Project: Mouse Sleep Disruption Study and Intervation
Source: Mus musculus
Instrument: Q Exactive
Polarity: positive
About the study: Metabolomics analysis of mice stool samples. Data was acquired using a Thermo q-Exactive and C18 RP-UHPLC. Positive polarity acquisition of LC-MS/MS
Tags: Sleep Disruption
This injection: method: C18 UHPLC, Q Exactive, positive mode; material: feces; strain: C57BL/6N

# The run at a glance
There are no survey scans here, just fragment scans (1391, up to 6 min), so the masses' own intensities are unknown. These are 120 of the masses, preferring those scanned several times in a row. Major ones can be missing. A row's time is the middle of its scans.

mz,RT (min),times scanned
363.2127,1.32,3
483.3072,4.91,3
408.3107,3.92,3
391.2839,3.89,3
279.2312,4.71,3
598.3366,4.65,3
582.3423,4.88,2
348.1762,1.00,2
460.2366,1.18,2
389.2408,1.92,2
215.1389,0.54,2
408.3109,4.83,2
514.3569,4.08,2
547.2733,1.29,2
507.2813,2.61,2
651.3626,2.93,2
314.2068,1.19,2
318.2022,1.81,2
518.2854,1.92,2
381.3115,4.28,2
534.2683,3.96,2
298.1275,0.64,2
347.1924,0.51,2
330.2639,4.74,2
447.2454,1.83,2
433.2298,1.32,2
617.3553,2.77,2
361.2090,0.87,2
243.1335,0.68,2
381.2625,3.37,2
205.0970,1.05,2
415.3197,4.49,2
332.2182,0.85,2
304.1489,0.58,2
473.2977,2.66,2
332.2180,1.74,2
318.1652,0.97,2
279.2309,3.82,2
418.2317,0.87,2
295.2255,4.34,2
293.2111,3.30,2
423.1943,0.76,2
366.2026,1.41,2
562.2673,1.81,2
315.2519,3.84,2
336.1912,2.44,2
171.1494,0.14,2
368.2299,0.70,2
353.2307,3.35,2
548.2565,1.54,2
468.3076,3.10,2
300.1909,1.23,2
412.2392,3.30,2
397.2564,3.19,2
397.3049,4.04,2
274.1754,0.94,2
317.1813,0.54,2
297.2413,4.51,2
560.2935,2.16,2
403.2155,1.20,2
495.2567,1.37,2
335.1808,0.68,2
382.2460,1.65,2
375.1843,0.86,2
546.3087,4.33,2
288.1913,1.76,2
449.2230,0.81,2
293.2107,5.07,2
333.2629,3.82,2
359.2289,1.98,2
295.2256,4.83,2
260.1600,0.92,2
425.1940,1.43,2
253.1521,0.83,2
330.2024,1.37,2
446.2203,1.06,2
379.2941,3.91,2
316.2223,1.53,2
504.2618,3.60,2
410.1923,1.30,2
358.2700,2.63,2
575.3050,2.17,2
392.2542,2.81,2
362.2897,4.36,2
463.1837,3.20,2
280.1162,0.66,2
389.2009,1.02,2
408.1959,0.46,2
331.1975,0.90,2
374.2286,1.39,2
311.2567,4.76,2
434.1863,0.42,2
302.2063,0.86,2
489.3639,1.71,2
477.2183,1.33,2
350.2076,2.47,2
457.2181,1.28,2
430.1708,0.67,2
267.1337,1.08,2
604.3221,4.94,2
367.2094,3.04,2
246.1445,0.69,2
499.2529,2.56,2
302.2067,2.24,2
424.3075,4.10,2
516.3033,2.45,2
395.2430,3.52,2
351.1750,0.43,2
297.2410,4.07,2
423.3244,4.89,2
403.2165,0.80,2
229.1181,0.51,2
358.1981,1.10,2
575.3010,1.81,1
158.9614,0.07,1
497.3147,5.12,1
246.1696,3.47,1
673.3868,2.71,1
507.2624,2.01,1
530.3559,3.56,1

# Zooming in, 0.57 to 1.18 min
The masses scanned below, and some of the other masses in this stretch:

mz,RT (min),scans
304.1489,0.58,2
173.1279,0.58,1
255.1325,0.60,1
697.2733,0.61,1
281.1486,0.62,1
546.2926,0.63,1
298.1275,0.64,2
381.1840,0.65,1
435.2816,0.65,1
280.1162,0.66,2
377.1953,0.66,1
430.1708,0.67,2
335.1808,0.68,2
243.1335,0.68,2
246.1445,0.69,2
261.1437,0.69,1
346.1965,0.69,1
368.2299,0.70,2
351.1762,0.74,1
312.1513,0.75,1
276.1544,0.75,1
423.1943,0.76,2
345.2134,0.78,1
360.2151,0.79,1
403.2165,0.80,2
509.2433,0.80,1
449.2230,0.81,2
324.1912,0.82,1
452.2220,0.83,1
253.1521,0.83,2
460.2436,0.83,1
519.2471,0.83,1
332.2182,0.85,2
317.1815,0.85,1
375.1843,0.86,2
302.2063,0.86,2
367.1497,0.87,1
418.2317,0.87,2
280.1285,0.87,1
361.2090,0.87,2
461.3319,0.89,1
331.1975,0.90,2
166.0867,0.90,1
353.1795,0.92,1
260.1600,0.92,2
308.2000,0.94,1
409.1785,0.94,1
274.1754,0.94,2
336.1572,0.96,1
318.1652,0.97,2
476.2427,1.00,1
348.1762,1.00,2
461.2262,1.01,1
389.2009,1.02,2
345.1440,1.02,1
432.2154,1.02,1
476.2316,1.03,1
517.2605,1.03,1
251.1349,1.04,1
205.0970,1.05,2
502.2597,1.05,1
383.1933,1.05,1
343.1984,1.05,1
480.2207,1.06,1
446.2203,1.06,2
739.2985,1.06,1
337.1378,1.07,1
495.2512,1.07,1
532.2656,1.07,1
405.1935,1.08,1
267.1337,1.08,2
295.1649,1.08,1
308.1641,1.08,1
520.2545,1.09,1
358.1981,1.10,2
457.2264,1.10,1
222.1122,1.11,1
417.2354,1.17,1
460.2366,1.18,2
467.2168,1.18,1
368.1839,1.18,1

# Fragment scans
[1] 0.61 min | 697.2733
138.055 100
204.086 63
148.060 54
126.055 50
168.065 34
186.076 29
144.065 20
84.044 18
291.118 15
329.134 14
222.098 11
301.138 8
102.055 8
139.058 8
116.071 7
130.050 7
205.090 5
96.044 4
Ion C27H45N4O17+, likely [M+H]+ of C27H44N4O17; structure open. This scan alone may not settle the call. Confidence 0.81.
Annotated peaks:
- 301.138 C13H21N2O6+
- 222.098 C8H16NO6+
- 204.086 C8H14NO5+
- 186.076 C8H12NO4+
- 168.065 C8H10NO3+
- 148.060 C5H10NO4+
- 144.065 C6H10NO3+
- 138.055 C7H8NO2+
- 130.050 C5H8NO3+
- 126.055 C6H8NO2+
- 116.071 C5H10NO2+
- 102.055 C4H8NO2+
- 96.044 C5H6NO+
- 84.044 C4H6NO+
Chance of each structure for C27H44N4O17 [M+H]+:
- (NAG)(NAM)-Ae, CC(=O)NC1C(OC2C(CO)OC(O)C(NC(C)=O)C2OC(C)C(=O)NC(C)C(=O)NC(CCC(=O)O)C(=O)O)OC(CO)C(O)C1O (40%)
- something else (60%)

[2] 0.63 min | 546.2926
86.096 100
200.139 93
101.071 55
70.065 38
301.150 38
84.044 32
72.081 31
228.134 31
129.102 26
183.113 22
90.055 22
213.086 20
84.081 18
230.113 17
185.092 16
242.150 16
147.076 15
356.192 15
Low-mass fragments fit 147.076 C5H11N2O3+, 101.071 C4H9N2O+, 90.055 C3H8NO2+, 86.096 C5H12N+, 84.081 C5H10N+, 84.044 C4H6NO+, 72.081 C4H10N+, 70.065 C4H8N+. Commonly read as 86.096 (leucine or isoleucine immonium), 84.081 (lysine or pipecolate immonium), 84.044 (glutamate or glutamine fragment), though other structures fit.

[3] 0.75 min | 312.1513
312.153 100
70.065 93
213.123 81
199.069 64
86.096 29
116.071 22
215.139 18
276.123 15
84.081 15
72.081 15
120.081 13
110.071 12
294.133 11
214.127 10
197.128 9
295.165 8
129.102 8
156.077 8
Ion C12H23N3NaO5+, likely [M+Na]+ of C12H23N3O5; structure open. Confidence 0.76.
Annotated peaks:
- 312.153 precursor
- 215.139 C10H19N2O3+ (C2H4NNaO2 lost)
- 213.123 C10H17N2O3+ (C2H6NNaO2 lost)
- 199.069 C6H12N2NaO4+
- 197.128 C10H17N2O2+
- 156.077 C6H10N3O2+
- 116.071 C5H10NO2+
- 110.071 C5H8N3+
- 86.096 C5H12N+
- 84.081 C5H10N+
- 72.081 C4H10N+
- 70.065 C4H8N+

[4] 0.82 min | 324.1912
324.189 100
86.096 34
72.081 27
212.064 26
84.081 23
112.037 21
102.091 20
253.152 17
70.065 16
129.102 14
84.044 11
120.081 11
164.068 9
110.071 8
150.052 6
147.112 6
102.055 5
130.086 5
Ion formula probably C14H27N3NaO4+. Confidence 0.57.
Annotated peaks:
- 324.189 precursor
- 253.152 C11H22N2NaO3+ (C3H5NO lost)
- 212.064 C6H11N3NaO4+
- 164.068 C7H11NNaO2+
- 150.052 C6H9NNaO2+
- 147.112 C6H15N2O2+
- 130.086 C6H12NO2+
- 112.037 C3H7NNaO2+
- 110.071 C5H8N3+
- 102.091 C5H12NO+
- 102.055 C4H8NO2+
- 86.096 C5H12N+
- 84.081 C5H10N+
- 84.044 C4H6NO+
- 72.081 C4H10N+
- 70.065 C4H8N+

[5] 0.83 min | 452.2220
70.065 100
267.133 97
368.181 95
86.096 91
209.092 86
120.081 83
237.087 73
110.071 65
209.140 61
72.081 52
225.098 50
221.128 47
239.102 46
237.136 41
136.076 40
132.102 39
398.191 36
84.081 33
Neutral losses: 3 H2O to 398.191. Low-mass fragments fit 86.096 C5H12N+, 84.081 C5H10N+, 72.081 C4H10N+, 70.065 C4H8N+. Commonly read as 86.096 (leucine or isoleucine immonium), 84.081 (lysine or pipecolate immonium), 70.065 (proline immonium), though other structures fit.

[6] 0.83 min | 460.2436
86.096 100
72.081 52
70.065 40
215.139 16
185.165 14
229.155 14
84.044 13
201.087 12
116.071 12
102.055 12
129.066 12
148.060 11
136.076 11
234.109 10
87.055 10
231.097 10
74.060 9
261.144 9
Low-mass fragments fit 129.066 C5H9N2O2+, 116.071 C5H10NO2+, 102.055 C4H8NO2+, 87.055 C3H7N2O+, 86.096 C5H12N+, 84.044 C4H6NO+, 74.060 C3H8NO+, 72.081 C4H10N+, 70.065 C4H8N+. Commonly read as 86.096 (leucine or isoleucine immonium), 70.065 (proline immonium), though other structures fit. Candidate ion formulas, none certain: C24H34N3O6+ 0.29.

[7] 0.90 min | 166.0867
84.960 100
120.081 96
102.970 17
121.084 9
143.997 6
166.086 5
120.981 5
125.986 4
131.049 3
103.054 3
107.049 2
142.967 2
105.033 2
Ion formula C9H12NO2+; adduct and structure open. May be an in-source fragment. Much of the strong signal is not assigned to this ion.

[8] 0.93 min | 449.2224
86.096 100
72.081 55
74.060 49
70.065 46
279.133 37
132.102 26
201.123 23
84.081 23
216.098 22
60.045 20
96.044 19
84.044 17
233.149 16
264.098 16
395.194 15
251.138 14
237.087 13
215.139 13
Ion formula probably C18H33N4O9+. Confidence 0.59.
Annotated peaks:
- 395.194 C18H27N4O6+ (3 H2O lost)
- 251.138 C13H19N2O3+
- 237.087 C11H13N2O4+
- 233.149 C10H21N2O4+
- 216.098 C8H14N3O4+
- 215.139 C10H19N2O3+
- 201.123 C9H17N2O3+
- 132.102 C6H14NO2+
- 96.044 C5H6NO+
- 86.096 C5H12N+
- 84.081 C5H10N+
- 84.044 C4H6NO+
- 74.060 C3H8NO+
- 72.081 C4H10N+
- 70.065 C4H8N+
- 60.045 C2H6NO+

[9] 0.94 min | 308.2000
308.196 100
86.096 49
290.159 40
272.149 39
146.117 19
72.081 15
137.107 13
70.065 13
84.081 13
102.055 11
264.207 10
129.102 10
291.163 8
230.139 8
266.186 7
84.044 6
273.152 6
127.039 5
Low-mass fragments fit 102.055 C4H8NO2+, 86.096 C5H12N+, 84.081 C5H10N+, 84.044 C4H6NO+, 72.081 C4H10N+, 70.065 C4H8N+. Commonly read as 86.096 (leucine or isoleucine immonium), 84.081 (lysine or pipecolate immonium), 70.065 (proline immonium), though other structures fit.

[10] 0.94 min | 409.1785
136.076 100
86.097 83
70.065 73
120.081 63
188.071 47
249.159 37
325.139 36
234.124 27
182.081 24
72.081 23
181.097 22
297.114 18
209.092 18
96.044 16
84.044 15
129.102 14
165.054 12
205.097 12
Low-mass fragments fit 86.097 C5H12N+, 84.044 C4H6NO+, 72.081 C4H10N+, 70.065 C4H8N+. Commonly read as 86.097 (leucine or isoleucine immonium), 84.044 (glutamate or glutamine fragment), 70.065 (proline immonium), though other structures fit. Candidate ion formulas, none certain: C20H29N2O5S+ 0.24.

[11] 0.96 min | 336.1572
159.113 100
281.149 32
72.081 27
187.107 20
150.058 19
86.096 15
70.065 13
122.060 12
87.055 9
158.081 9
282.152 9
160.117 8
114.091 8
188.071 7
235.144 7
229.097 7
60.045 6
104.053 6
[M+H]+ of C13H25N3O5S; a weak lead is Ser-Val-Met, CSCCC(NC(=O)C(NC(=O)C(N)CO)C(C)C)C(=O)O or something close to it. Confidence 0.60.
Annotated peaks:
- 235.144 C13H19N2O2+
- 188.071 C11H10NO2+
- 187.107 C8H15N2O3+
- 159.113 C7H15N2O2+
- 158.081 C7H12NO3+
- 150.058 C5H12NO2S+
- 122.060 C7H8NO+
- 114.091 C6H12NO+
- 104.053 C4H10NS+
- 87.055 C3H7N2O+
- 86.096 C5H12N+
- 72.081 C4H10N+
- 70.065 C4H8N+
- 60.045 C2H6NO+

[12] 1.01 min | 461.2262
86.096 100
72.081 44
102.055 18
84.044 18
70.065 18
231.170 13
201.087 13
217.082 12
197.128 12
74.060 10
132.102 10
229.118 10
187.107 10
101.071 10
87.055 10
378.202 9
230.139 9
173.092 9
Ion C19H33N4O9+, likely [M+H]+ of C19H32N4O9; structure open. This scan alone may not settle the call. Confidence 0.71.
Annotated peaks:
- 231.170 C11H23N2O3+
- 230.139 C11H20NO4+
- 229.118 C10H17N2O4+
- 217.082 C8H13N2O5+
- 201.087 C8H13N2O4+
- 197.128 C10H17N2O2+
- 187.107 C8H15N2O3+
- 173.092 C7H13N2O3+
- 132.102 C6H14NO2+
- 102.055 C4H8NO2+
- 101.071 C4H9N2O+
- 87.055 C3H7N2O+
- 86.096 C5H12N+
- 84.044 C4H6NO+
- 74.060 C3H8NO+
- 72.081 C4H10N+
- 70.065 C4H8N+

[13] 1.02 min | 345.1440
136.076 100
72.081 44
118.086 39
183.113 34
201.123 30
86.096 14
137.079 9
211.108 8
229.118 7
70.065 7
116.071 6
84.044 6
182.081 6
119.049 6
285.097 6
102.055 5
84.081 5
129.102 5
[M+H]+ of C18H20N2O5; a weak lead is Tyr-Tyr, NC(Cc1ccc(O)cc1)C(=O)NC(Cc1ccc(O)cc1)C(=O)O or something close to it. Confidence 0.70.
Annotated peaks:
- 229.118 C10H17N2O4+
- 211.108 C10H15N2O3+
- 183.113 C9H15N2O2+
- 182.081 C9H12NO3+
- 136.076 C8H10NO+
- 119.049 C8H7O+
- 118.086 C5H12NO2+
- 116.071 C5H10NO2+
- 102.055 C4H8NO2+
- 86.096 C5H12N+
- 84.081 C5H10N+
- 84.044 C4H6NO+
- 72.081 C4H10N+
- 70.065 C4H8N+

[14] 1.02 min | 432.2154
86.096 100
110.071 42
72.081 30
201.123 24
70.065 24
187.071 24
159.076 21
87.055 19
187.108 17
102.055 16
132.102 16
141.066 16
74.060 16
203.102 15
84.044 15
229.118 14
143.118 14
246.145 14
Low-mass fragments fit 159.076 C6H11N2O3+, 141.066 C6H9N2O2+, 102.055 C4H8NO2+, 87.055 C3H7N2O+, 86.096 C5H12N+, 84.044 C4H6NO+, 74.060 C3H8NO+, 72.081 C4H10N+, 70.065 C4H8N+. Commonly read as 86.096 (leucine or isoleucine immonium), 70.065 (proline immonium), though other structures fit. Candidate ion formulas, none certain: C19H34N3O6S+ 0.17.

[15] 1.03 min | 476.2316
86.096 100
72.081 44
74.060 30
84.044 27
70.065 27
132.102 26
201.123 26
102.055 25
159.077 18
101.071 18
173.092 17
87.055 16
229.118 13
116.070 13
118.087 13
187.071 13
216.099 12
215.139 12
Ion formula probably C19H34N5O9+. Confidence 0.53.
Annotated peaks:
- 229.118 C10H17N2O4+
- 216.099 C8H14N3O4+
- 215.139 C10H19N2O3+
- 201.123 C9H17N2O3+
- 187.071 C7H11N2O4+
- 173.092 C7H13N2O3+
- 159.077 C6H11N2O3+
- 132.102 C6H14NO2+
- 118.087 C5H12NO2+
- 116.070 C5H10NO2+
- 102.055 C4H8NO2+
- 101.071 C4H9N2O+
- 87.055 C3H7N2O+
- 86.096 C5H12N+
- 84.044 C4H6NO+
- 74.060 C3H8NO+
- 72.081 C4H10N+
- 70.065 C4H8N+

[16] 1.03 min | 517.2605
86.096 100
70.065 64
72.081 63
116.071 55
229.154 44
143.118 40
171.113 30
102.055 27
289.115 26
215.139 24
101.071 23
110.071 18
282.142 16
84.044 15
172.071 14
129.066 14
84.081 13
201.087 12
Ion formula probably C21H37N6O9+. The call may need more than this one scan. Confidence 0.59.
Annotated peaks:
- 289.115 C10H17N4O6+
- 229.154 C11H21N2O3+
- 215.139 C10H19N2O3+
- 172.071 C6H10N3O3+
- 171.113 C8H15N2O2+
- 143.118 C7H15N2O+
- 129.066 C5H9N2O2+
- 116.071 C5H10NO2+
- 110.071 C5H8N3+
- 102.055 C4H8NO2+
- 101.071 C4H9N2O+
- 86.096 C5H12N+
- 84.081 C5H10N+
- 84.044 C4H6NO+
- 72.081 C4H10N+
- 70.065 C4H8N+

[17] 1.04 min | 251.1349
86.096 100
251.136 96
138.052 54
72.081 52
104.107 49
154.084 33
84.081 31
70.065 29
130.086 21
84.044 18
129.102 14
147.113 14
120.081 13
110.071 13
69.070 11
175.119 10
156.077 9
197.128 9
Low-mass fragments fit 147.113 C6H15N2O2+, 104.107 C5H14NO+, 86.096 C5H12N+, 84.081 C5H10N+, 84.044 C4H6NO+, 72.081 C4H10N+. Commonly read as 104.107 (choline), 86.096 (leucine or isoleucine immonium), 84.081 (lysine or pipecolate immonium), though other structures fit.

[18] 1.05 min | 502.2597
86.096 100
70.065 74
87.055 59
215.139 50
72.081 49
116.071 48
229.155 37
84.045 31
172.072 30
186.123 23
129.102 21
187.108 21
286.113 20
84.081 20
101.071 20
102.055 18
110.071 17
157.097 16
Low-mass fragments fit 116.071 C5H10NO2+, 110.071 C5H8N3+, 102.055 C4H8NO2+, 101.071 C4H9N2O+, 87.055 C3H7N2O+, 86.096 C5H12N+, 84.081 C5H10N+, 84.045 C4H6NO+, 72.081 C4H10N+, 70.065 C4H8N+. Commonly read as 110.071 (histidine immonium), 86.096 (leucine or isoleucine immonium), 84.081 (lysine or pipecolate immonium), though other structures fit.

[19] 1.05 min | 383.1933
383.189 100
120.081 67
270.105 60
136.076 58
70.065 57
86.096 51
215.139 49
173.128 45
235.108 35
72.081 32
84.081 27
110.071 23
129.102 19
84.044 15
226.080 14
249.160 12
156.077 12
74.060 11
Low-mass fragments fit 86.096 C5H12N+, 84.081 C5H10N+, 84.044 C4H6NO+, 74.060 C3H8NO+, 72.081 C4H10N+, 70.065 C4H8N+. Commonly read as 86.096 (leucine or isoleucine immonium), 84.081 (lysine or pipecolate immonium), 84.044 (glutamate or glutamine fragment), though other structures fit.

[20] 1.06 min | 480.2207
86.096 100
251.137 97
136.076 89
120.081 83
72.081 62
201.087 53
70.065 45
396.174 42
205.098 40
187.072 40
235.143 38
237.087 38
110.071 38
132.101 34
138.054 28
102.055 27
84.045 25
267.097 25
Low-mass fragments fit 102.055 C4H8NO2+, 86.096 C5H12N+, 84.045 C4H6NO+, 72.081 C4H10N+, 70.065 C4H8N+. Commonly read as 86.096 (leucine or isoleucine immonium), 84.045 (glutamate or glutamine fragment), 70.065 (proline immonium), though other structures fit.

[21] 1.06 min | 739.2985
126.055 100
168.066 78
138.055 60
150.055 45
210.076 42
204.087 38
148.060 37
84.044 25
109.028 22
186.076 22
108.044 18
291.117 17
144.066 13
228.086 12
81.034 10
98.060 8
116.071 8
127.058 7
Ion formula probably C27H51N2O21+. Confidence 0.56.
Annotated peaks:
- 228.086 C10H14NO5+
- 210.076 C10H12NO4+
- 204.087 C8H14NO5+
- 186.076 C8H12NO4+
- 168.066 C8H10NO3+
- 150.055 C8H8NO2+
- 148.060 C5H10NO4+
- 144.066 C6H10NO3+
- 138.055 C7H8NO2+
- 126.055 C6H8NO2+
- 116.071 C5H10NO2+
- 109.028 C6H5O2+
- 108.044 C6H6NO+
- 98.060 C5H8NO+
- 84.044 C4H6NO+
- 81.034 C5H5O+
Chance of each structure for C27H47NO21 [M+NH4]+:
- COC1OC(CO)C(OC2OC(CO)C(OC3OC(CO)C(O)C(OC4OC(CO)C(O)C(O)C4NC(C)=O)C3O)C(O)C2O)C(O)C1O (19%)
- COCC1OC(OCC2OC(O)C(O)C(OC3OC(CO)C(O)C(O)C3OC3OC(CO)C(O)C(O)C3NC(C)=O)C2O)C(O)C(O)C1O (5%)
- COC1C(COC2OC(CO)C(O)C(O)C2O)OC(O)C(O)C1OC1OC(CO)C(O)C(O)C1OC1OC(CO)C(O)C(O)C1NC(C)=O (5%)
- COC1OC(COC2OC(CO)C(O)C(O)C2O)C(O)C(OC2OC(CO)C(O)C(O)C2OC2OC(CO)C(O)C(O)C2NC(C)=O)C1O (4%)
- COC1C(CO)OC(OCC2OC(O)C(O)C(OC3OC(CO)C(O)C(O)C3OC3OC(CO)C(O)C(O)C3NC(C)=O)C2O)C(O)C1O (3%)
- something else (64%)

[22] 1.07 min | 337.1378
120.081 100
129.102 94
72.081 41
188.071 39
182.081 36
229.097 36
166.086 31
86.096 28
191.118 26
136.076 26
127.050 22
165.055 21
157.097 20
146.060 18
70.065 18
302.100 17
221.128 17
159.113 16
Ion C16H21N2O6+, likely [M+H]+ of C16H20N2O6; structure open. Confidence 0.77.
Annotated peaks:
- 229.097 C13H13N2O2+
- 221.128 C12H17N2O2+
- 191.118 C11H15N2O+
- 188.071 C11H10NO2+
- 182.081 C9H12NO3+
- 166.086 C9H12NO2+
- 165.055 C9H9O3+
- 159.113 C7H15N2O2+
- 157.097 C7H13N2O2+
- 146.060 C9H8NO+
- 136.076 C8H10NO+
- 127.050 C5H7N2O2+
- 86.096 C5H12N+
- 72.081 C4H10N+
- 70.065 C4H8N+

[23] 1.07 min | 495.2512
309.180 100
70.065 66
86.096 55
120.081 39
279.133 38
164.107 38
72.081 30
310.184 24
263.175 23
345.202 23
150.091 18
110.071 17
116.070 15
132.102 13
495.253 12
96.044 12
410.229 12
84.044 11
Low-mass fragments fit 150.091 C9H12NO+, 116.070 C5H10NO2+, 86.096 C5H12N+, 84.044 C4H6NO+, 72.081 C4H10N+, 70.065 C4H8N+. Commonly read as 86.096 (leucine or isoleucine immonium), 70.065 (proline immonium), though other structures fit. Candidate ion formulas, none certain: C25H39N2O6S+ 0.19.

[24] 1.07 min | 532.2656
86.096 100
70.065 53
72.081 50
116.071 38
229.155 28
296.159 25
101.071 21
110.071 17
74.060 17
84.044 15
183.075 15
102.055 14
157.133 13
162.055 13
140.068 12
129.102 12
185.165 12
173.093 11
Low-mass fragments fit 116.071 C5H10NO2+, 102.055 C4H8NO2+, 101.071 C4H9N2O+, 86.096 C5H12N+, 84.044 C4H6NO+, 74.060 C3H8NO+, 72.081 C4H10N+, 70.065 C4H8N+. Commonly read as 86.096 (leucine or isoleucine immonium), 84.044 (glutamate or glutamine fragment), 70.065 (proline immonium), though other structures fit.

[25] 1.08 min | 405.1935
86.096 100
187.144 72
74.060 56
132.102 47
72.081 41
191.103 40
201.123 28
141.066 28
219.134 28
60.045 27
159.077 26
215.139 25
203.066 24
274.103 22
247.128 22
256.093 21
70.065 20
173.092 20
Low-mass fragments fit 141.066 C6H9N2O2+, 86.096 C5H12N+, 74.060 C3H8NO+, 72.081 C4H10N+, 70.065 C4H8N+, 60.045 C2H6NO+. Commonly read as 86.096 (leucine or isoleucine immonium), 70.065 (proline immonium), though other structures fit.

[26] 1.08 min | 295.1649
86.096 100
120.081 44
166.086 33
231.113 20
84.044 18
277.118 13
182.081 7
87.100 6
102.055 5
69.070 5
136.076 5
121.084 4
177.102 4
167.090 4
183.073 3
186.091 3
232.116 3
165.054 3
[M+H]+ of C15H22N2O4; a weak lead is H-Leu-Tyr-OH, CC(C)CC(N)C(=O)NC(Cc1ccc(O)cc1)C(=O)O or something close to it. Confidence 0.55.
Annotated peaks:
- 231.113 C13H15N2O2+
- 182.081 C9H12NO3+
- 166.086 C9H12NO2+
- 136.076 C8H10NO+
- 102.055 C4H8NO2+
- 86.096 C5H12N+
- 84.044 C4H6NO+
- 69.070 C5H9+

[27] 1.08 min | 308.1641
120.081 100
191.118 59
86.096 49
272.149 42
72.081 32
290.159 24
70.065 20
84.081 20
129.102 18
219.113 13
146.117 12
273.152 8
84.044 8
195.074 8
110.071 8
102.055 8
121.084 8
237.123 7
Low-mass fragments fit 102.055 C4H8NO2+, 86.096 C5H12N+, 84.081 C5H10N+, 84.044 C4H6NO+, 72.081 C4H10N+, 70.065 C4H8N+. Commonly read as 86.096 (leucine or isoleucine immonium), 84.081 (lysine or pipecolate immonium), 70.065 (proline immonium), though other structures fit.

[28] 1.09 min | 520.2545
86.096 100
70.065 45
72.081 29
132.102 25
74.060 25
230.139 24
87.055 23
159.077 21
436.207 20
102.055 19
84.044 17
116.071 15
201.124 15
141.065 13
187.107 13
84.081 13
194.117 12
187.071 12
Low-mass fragments fit 141.065 C6H9N2O2+, 132.102 C6H14NO2+, 116.071 C5H10NO2+, 102.055 C4H8NO2+, 87.055 C3H7N2O+, 86.096 C5H12N+, 84.081 C5H10N+, 84.044 C4H6NO+, 74.060 C3H8NO+, 72.081 C4H10N+, 70.065 C4H8N+. Commonly read as 86.096 (leucine or isoleucine immonium), 84.044 (glutamate or glutamine fragment), 70.065 (proline immonium), though other structures fit.

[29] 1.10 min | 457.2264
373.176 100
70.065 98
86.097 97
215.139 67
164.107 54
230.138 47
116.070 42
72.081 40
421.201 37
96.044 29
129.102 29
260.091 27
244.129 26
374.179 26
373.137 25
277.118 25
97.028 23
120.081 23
Low-mass fragments fit 116.070 C5H10NO2+, 86.097 C5H12N+, 72.081 C4H10N+, 70.065 C4H8N+. Commonly read as 86.097 (leucine or isoleucine immonium), 70.065 (proline immonium), though other structures fit.

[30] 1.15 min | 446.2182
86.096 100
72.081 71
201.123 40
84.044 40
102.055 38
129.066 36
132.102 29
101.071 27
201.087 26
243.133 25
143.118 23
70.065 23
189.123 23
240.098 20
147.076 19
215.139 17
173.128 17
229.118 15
Low-mass fragments fit 147.076 C5H11N2O3+, 129.066 C5H9N2O2+, 102.055 C4H8NO2+, 101.071 C4H9N2O+, 86.096 C5H12N+, 84.044 C4H6NO+, 72.081 C4H10N+, 70.065 C4H8N+. Commonly read as 86.096 (leucine or isoleucine immonium), 84.044 (glutamate or glutamine fragment), 70.065 (proline immonium), though other structures fit. Candidate ion formulas, none certain: C25H28N5O3+ 0.21.

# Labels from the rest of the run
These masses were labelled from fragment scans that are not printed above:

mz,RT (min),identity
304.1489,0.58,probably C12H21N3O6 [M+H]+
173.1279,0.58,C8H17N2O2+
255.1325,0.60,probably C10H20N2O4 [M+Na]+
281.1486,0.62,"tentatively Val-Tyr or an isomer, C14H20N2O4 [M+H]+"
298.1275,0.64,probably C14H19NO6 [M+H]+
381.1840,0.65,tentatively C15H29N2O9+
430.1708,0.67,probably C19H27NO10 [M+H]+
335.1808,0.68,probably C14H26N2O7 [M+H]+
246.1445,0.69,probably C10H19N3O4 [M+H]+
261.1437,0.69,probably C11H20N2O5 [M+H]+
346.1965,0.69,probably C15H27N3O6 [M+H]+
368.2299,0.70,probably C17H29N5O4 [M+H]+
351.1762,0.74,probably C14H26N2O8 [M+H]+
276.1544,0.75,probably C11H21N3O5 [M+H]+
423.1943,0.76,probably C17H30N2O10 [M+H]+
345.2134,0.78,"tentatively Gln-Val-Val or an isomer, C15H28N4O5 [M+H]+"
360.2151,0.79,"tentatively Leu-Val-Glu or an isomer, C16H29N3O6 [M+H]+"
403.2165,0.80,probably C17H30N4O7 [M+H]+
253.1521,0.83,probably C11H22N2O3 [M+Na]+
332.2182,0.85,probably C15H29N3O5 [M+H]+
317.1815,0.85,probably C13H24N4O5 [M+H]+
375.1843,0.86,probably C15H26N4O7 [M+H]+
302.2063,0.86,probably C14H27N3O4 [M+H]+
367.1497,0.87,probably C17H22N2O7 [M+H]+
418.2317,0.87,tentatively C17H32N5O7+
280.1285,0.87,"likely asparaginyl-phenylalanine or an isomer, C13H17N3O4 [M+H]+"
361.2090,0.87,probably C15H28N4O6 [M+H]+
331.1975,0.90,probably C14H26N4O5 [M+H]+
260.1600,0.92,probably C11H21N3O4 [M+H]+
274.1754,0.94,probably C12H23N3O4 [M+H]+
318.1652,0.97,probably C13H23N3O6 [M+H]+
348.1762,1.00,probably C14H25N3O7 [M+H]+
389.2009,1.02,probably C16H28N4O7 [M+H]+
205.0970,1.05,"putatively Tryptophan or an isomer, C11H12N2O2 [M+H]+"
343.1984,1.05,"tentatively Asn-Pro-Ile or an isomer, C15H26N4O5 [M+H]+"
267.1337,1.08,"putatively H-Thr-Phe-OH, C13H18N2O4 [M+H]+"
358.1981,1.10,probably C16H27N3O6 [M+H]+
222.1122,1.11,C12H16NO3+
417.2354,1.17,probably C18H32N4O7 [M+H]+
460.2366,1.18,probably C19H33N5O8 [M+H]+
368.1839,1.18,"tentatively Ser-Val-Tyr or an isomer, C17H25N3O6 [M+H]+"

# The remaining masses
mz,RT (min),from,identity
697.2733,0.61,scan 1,probably C27H44N4O17 [M+H]+
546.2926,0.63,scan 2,unknown
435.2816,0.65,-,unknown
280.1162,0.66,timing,probably [M+H-H2O]+ of the molecule that gives 298.1275 (C14H19NO6)
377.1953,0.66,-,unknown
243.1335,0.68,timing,probably [M+H-H2O]+ of the molecule that gives 261.1437 (C11H20N2O5)
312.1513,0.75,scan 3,probably C12H23N3O5 [M+Na]+
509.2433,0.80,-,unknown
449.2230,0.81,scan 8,tentatively C18H33N4O9+
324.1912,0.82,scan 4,tentatively C14H27N3NaO4+
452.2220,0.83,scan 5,unknown
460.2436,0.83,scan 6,unknown
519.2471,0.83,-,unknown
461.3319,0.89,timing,probably [2M+H]+ of the molecule that gives 253.1521 (C11H22N2O3)
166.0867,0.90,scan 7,probably C9H12NO2+ (the spectrum may be mixed)
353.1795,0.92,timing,probably [M+Na]+ of the molecule that gives 331.1975 (C14H26N4O5)
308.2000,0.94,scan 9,unknown
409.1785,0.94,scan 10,unknown
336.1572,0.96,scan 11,"tentatively Ser-Val-Met or an isomer, C13H25N3O5S [M+H]+"
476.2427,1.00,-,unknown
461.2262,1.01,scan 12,probably C19H32N4O9 [M+H]+
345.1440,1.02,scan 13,"tentatively Tyr-Tyr or an isomer, C18H20N2O5 [M+H]+"
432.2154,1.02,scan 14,unknown
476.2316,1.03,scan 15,tentatively C19H34N5O9+
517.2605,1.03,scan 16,tentatively C21H37N6O9+
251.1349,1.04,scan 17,unknown
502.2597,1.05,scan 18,unknown
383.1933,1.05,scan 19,unknown
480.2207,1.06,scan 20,unknown
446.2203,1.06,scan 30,unknown
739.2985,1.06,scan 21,tentatively C27H51N2O21+
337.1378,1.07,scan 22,probably C16H20N2O6 [M+H]+
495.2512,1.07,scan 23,unknown
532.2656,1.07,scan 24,unknown
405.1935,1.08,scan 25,unknown
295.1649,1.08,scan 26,"tentatively H-Leu-Tyr-OH or an isomer, C15H22N2O4 [M+H]+"
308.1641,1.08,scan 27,unknown
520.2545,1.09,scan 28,unknown
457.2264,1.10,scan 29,unknown
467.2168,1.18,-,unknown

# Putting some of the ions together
- At 0.64 min, 2 masses probably come from one molecule, C14H19NO6: 298.1275 [M+H]+ and 280.1162 [M+H-H2O]+.
- At 0.69 min, 2 masses probably come from one molecule, C11H20N2O5: 261.1437 [M+H]+ and 243.1335 [M+H-H2O]+.
- At 0.83 min, 2 masses probably come from one molecule, C11H22N2O3: 253.1521 [M+Na]+ and 461.3319 [2M+H]+.
- At 0.90 min, 2 masses probably come from one molecule, C14H26N4O5: 331.1975 [M+H]+ and 353.1795 [M+Na]+.